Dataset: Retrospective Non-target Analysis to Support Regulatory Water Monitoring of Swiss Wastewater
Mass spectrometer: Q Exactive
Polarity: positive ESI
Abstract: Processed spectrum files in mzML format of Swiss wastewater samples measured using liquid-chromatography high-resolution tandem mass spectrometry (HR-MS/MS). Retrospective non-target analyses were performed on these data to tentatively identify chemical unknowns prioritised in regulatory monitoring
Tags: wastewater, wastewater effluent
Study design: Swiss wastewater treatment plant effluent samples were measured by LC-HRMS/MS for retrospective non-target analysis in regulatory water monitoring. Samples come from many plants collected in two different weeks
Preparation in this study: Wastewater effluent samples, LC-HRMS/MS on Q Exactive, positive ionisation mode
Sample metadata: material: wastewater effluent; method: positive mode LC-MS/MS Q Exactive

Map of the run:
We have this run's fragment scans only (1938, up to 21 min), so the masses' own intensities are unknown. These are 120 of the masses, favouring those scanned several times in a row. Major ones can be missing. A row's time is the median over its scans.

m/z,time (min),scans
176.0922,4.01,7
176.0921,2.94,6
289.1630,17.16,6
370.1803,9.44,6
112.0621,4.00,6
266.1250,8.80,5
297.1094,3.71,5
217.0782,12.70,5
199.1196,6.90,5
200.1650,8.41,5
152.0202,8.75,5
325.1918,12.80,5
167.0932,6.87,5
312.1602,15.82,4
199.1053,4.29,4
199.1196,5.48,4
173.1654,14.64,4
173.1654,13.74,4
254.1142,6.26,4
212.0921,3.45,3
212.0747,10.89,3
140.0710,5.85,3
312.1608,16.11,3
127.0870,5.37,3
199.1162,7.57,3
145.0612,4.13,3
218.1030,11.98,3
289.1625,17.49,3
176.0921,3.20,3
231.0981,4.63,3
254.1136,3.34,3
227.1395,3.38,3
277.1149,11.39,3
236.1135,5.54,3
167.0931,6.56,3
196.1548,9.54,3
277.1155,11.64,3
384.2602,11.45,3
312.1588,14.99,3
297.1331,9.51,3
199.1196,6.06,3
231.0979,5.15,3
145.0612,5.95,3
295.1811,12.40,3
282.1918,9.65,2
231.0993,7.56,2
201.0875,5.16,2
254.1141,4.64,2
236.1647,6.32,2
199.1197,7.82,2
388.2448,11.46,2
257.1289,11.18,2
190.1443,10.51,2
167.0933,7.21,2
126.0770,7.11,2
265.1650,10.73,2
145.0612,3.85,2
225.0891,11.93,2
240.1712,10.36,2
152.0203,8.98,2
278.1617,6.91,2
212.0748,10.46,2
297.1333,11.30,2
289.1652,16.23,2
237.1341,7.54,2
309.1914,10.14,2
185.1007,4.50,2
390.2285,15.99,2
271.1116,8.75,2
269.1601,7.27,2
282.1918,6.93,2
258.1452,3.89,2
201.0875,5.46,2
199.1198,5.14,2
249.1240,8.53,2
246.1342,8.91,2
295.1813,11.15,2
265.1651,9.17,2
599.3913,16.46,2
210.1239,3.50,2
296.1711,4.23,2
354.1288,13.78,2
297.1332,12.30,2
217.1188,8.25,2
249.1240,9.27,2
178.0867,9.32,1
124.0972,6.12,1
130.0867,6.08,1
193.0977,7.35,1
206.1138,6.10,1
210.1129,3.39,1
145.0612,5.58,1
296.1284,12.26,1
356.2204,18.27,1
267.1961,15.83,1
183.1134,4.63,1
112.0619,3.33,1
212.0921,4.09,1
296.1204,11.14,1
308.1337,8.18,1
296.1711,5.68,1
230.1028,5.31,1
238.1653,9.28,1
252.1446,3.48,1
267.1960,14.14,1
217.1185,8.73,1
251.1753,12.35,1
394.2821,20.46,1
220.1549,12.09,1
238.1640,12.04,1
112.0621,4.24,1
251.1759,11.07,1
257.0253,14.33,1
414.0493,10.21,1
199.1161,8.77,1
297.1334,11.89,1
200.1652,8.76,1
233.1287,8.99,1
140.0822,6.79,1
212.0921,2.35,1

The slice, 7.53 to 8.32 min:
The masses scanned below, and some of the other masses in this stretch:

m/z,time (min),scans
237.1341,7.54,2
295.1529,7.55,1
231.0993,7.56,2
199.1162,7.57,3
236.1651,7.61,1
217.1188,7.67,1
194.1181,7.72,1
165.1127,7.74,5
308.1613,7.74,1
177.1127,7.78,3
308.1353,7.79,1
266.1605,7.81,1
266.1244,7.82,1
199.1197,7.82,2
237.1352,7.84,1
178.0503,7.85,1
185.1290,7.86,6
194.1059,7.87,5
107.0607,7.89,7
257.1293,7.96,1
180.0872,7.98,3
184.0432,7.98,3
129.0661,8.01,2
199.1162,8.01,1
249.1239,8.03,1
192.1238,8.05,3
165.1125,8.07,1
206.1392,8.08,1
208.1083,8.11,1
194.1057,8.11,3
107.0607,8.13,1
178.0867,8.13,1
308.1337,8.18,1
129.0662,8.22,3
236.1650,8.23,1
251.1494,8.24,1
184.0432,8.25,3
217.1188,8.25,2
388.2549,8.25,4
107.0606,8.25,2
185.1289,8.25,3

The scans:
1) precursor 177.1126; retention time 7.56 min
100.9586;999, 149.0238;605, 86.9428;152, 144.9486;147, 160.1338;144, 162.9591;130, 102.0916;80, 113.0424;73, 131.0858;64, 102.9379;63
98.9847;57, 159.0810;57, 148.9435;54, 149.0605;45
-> Composition C8H17O4+; not identified further. A better scan would help confirm this. Much of the strong signal is not assigned to this ion.

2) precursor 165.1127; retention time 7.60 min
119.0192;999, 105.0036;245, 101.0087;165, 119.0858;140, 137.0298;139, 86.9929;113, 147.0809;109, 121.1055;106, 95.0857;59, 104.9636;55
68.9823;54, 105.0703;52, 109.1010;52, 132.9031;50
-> Tentative composition C7H17O4+. This spectrum alone may not be enough to confirm it. Much of the strong signal is not assigned to this ion.

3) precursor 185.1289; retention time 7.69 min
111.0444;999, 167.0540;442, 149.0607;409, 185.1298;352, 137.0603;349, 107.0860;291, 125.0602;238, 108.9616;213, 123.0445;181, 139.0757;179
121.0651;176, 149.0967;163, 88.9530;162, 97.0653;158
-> Tentative composition C9H17N2O2+.
Annotated peaks: 97.0653: C6H9O+; 107.0860: C8H11+; 111.0444: C6H7O2+; 121.0651: C8H9O+; 125.0602: C7H9O2+; 139.0757: C8H11O2+; 185.1298: precursor

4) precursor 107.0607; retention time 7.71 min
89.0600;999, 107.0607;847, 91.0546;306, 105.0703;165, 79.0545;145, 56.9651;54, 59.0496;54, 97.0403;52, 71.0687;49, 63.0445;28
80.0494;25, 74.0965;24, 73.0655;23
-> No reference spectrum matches. Formula: undetermined. Fragments with one fitting formula: 79.0545 C6H7+.

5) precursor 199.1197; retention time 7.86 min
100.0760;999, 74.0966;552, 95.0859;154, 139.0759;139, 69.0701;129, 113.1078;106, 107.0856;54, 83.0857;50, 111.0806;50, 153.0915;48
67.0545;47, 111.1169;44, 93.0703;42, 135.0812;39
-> C8H15N4O2+; most likely C8H14N4O2 as [M+H]+. No structure assigned.
Annotated peaks: 67.0545: C5H7+; 69.0701: C5H9+; 74.0966: C4H12N+; 83.0857: C6H11+; 100.0760: C5H10NO+; 113.1078: C6H13N2+

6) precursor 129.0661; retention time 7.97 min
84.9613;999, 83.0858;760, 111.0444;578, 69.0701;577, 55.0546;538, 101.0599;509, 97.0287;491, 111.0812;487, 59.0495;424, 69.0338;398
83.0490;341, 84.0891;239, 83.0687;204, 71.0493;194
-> Composition C5H9N2O2+; not identified further.

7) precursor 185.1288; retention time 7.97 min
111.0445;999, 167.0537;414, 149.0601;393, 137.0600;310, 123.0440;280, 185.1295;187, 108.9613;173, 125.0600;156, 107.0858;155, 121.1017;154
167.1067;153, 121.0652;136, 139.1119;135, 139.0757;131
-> Tentative composition C9H17N2O2+.

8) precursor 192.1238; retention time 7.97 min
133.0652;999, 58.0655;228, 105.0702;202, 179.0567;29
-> Tentative composition C8H18NO4+. This spectrum alone may not be enough to confirm it.

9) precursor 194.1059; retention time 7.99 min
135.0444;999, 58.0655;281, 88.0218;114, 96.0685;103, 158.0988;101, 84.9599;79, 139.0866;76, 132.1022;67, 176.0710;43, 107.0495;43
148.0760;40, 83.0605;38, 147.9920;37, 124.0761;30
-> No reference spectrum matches. Formula: undetermined. Fragments with one fitting formula: 139.0866 C7H11N2O+, 58.0655 C3H8N+.

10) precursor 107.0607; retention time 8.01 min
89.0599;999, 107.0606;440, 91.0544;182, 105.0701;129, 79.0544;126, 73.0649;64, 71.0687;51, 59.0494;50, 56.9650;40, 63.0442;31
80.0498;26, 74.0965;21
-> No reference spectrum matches. Formula: undetermined. Fragments with one fitting formula: 79.0544 C6H7+.

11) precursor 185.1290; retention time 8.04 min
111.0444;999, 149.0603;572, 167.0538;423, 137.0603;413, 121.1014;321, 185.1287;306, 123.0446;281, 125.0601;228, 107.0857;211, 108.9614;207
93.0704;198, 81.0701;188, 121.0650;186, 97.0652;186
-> Tentative composition C9H17N2O2+.

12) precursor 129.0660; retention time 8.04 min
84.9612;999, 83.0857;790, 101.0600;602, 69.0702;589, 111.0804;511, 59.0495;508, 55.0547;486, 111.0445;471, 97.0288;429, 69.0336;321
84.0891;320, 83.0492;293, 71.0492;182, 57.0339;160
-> Composition C5H9N2O2+; not identified further.

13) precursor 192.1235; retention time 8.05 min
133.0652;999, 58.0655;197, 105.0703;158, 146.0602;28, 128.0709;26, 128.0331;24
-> Tentative composition C8H18NO4+. This spectrum alone may not be enough to confirm it.

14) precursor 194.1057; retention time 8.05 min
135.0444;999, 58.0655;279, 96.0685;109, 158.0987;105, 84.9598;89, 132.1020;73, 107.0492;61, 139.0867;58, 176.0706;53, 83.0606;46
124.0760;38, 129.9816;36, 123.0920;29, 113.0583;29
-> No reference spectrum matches. Formula: undetermined. Fragments with one fitting formula: 139.0867 C7H11N2O+, 58.0655 C3H8N+.

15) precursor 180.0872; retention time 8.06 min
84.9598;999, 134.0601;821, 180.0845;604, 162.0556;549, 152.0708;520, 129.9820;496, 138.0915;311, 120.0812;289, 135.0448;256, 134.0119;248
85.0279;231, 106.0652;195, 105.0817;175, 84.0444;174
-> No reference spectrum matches. Formula: undetermined.

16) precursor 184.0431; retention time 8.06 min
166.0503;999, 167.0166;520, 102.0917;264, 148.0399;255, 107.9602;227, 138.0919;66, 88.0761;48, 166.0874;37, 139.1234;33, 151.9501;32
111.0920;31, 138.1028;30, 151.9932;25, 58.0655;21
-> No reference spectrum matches. Formula: undetermined. Neutral losses: NH3 to 167.0166.

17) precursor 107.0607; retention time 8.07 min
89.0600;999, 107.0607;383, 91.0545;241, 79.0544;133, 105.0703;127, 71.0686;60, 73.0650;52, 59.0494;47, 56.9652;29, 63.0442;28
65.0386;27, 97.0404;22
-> Tentative composition C6H7N2+. This spectrum alone may not be enough to confirm it. Much of the strong signal is not assigned to this ion.

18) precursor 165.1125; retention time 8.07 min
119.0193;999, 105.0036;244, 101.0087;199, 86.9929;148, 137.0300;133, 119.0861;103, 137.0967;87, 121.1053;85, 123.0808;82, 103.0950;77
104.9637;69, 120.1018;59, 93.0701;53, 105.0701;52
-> Tentative composition C7H17O4+. This spectrum alone may not be enough to confirm it. Much of the strong signal is not assigned to this ion.

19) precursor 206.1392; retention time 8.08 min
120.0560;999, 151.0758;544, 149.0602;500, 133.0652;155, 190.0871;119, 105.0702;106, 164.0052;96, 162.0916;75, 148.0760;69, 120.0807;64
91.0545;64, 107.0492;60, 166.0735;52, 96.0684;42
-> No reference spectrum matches. Formula: undetermined. Fragments with one fitting formula: 120.0560 C6H6N3+.

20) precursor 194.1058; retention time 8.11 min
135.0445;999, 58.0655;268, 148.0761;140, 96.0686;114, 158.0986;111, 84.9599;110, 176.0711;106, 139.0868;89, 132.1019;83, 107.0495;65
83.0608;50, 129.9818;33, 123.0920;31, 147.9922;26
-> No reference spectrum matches. Formula: undetermined. Fragments with one fitting formula: 139.0868 C7H11N2O+, 83.0608 C4H7N2+, 58.0655 C3H8N+.

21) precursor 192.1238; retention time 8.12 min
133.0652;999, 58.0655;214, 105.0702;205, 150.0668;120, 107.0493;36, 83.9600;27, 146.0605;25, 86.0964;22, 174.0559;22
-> Tentative composition C8H18NO4+. This spectrum alone may not be enough to confirm it.

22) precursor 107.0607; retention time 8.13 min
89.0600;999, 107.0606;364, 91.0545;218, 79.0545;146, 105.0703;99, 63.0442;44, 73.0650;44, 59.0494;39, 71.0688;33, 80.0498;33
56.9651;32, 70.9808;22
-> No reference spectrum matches. Formula: undetermined. Fragments with one fitting formula: 79.0545 C6H7+.

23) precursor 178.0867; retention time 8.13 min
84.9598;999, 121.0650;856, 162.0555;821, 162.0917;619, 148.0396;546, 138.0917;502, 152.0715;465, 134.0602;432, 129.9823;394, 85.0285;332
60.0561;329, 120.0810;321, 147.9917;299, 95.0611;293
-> Composition C10H12NO2+; not identified further.
Annotated peaks: 85.0285: C4H5O2+; 120.0810: C8H10N+; 121.0650: C8H9O+; 134.0602: C8H8NO+; 148.0396: C8H6NO2+; 152.0715: C8H10NO2+; 162.0555: C9H8NO2+

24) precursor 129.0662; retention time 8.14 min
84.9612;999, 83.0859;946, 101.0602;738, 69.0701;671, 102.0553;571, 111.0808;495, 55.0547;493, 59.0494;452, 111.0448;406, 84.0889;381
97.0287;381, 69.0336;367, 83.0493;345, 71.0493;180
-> Composition C5H9N2O2+; not identified further.

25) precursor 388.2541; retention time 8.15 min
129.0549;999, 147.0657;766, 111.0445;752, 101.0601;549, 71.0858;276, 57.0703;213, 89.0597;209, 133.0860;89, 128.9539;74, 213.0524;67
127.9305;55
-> Probably not a sample metabolite as such: magnesium adduct ion, MgC18H38NO6+.

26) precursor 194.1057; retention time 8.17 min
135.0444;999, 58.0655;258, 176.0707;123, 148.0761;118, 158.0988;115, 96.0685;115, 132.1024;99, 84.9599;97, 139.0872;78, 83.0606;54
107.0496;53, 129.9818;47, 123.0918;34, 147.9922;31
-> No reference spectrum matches. Formula: undetermined. Fragments with one fitting formula: 139.0872 C7H11N2O+, 83.0606 C4H7N2+, 58.0655 C3H8N+.

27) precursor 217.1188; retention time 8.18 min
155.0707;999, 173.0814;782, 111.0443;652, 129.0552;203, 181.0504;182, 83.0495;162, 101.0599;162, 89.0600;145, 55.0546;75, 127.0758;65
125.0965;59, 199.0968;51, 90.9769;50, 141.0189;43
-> Tentative composition C9H17N2O4+. A better scan would help confirm this.
Annotated peaks: 55.0546: C4H7+; 83.0495: C5H7O+; 89.0600: C4H9O2+; 101.0599: C5H9O2+; 111.0443: C6H7O2+; 125.0965: C8H13O+; 127.0758: C7H11O2+; 129.0552: C6H9O3+; 155.0707: C8H11O3+; 173.0814: C8H13O4+

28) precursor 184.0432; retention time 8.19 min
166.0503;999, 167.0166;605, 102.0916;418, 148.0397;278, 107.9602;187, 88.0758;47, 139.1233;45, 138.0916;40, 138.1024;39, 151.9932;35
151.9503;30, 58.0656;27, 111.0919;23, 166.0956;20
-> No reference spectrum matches. Formula: undetermined. Neutral losses: NH3 to 167.0166.

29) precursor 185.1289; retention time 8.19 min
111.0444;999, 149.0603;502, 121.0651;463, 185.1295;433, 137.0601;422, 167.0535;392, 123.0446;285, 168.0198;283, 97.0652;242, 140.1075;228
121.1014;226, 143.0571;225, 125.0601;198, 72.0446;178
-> Tentative composition C9H17N2O2+.
Annotated peaks: 72.0446: C3H6NO+; 97.0652: C6H9O+; 111.0444: C6H7O2+; 121.0651: C8H9O+; 125.0601: C7H9O2+; 140.1075: C8H14NO+; 185.1295: precursor

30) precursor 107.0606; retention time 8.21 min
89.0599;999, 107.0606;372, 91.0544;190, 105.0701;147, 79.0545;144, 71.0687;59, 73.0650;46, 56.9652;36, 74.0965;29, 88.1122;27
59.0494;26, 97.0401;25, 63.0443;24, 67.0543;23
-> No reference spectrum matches. Formula: undetermined. Fragments with one fitting formula: 79.0545 C6H7+.

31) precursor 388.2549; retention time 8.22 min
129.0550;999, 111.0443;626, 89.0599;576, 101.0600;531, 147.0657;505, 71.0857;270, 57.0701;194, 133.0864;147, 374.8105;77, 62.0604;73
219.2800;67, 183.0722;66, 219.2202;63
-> Probably not a sample metabolite as such: magnesium adduct ion, MgC18H38NO6+.

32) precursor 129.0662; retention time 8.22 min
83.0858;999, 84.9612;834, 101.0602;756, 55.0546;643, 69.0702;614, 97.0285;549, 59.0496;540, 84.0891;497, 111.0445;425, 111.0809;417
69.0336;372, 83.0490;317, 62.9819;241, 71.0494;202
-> Composition C5H9N2O2+; not identified further.

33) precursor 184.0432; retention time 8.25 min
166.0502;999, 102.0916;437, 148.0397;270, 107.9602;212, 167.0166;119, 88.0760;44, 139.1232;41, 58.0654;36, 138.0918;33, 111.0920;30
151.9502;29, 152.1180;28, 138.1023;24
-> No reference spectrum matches. Formula: undetermined. Neutral losses: NH3 to 167.0166.

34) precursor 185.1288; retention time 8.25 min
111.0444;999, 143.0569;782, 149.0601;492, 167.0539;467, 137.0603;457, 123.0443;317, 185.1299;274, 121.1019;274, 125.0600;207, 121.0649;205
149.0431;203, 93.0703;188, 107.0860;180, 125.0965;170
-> Tentative composition C9H17N2O2+.

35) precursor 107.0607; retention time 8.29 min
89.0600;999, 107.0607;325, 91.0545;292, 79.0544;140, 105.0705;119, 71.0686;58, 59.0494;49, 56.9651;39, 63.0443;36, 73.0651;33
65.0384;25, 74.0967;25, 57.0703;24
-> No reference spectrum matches. Formula: undetermined. Fragments with one fitting formula: 79.0544 C6H7+.

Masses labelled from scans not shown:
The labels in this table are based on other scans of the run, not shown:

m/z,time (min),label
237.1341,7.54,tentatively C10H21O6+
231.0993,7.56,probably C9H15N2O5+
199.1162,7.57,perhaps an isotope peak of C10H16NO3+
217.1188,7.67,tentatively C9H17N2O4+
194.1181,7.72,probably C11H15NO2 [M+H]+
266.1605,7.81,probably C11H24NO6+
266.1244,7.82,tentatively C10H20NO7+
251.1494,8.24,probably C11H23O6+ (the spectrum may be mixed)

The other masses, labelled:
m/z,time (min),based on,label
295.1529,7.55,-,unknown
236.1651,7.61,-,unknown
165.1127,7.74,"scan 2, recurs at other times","tentatively C7H17O4+ (the spectrum may be mixed) (perhaps background, or a peak's tail)"
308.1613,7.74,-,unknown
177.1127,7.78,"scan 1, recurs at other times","probably C8H17O4+ (the spectrum may be mixed) (perhaps background, or a peak's tail)"
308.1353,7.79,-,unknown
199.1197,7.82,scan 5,probably C8H14N4O2 [M+H]+
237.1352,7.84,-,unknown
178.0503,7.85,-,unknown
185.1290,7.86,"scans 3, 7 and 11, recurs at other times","tentatively C9H17N2O2+ (perhaps background, or a peak's tail)"
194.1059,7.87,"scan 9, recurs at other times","unknown (perhaps background, or a peak's tail)"
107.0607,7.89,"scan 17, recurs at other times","tentatively C6H7N2+ (the spectrum may be mixed) (perhaps background, or a peak's tail)"
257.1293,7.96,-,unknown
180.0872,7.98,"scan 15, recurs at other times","unknown (perhaps background, or a peak's tail)"
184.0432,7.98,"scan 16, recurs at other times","unknown (perhaps background, or a peak's tail)"
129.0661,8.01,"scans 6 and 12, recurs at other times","probably C5H9N2O2+ (perhaps background, or a peak's tail)"
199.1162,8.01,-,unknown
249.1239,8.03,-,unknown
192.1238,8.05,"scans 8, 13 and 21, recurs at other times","tentatively C8H18NO4+ (perhaps background, or a peak's tail)"
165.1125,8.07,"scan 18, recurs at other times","tentatively C7H17O4+ (the spectrum may be mixed) (perhaps background, or a peak's tail)"
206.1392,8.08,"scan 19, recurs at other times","unknown (perhaps background, or a peak's tail)"
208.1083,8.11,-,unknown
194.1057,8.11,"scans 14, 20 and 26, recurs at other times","unknown (perhaps background, or a peak's tail)"
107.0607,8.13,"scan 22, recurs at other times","unknown (perhaps background, or a peak's tail)"
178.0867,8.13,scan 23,C10H12NO2+
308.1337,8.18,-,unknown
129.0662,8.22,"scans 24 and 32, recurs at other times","probably C5H9N2O2+ (perhaps background, or a peak's tail)"
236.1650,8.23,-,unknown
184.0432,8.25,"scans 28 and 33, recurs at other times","unknown (perhaps background, or a peak's tail)"
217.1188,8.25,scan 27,tentatively C9H17N2O4+
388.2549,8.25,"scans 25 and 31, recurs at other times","probably a magnesium adduct ion (perhaps background, or a peak's tail)"
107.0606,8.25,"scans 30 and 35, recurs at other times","unknown (perhaps background, or a peak's tail)"
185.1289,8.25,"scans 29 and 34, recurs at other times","tentatively C9H17N2O2+ (perhaps background, or a peak's tail)"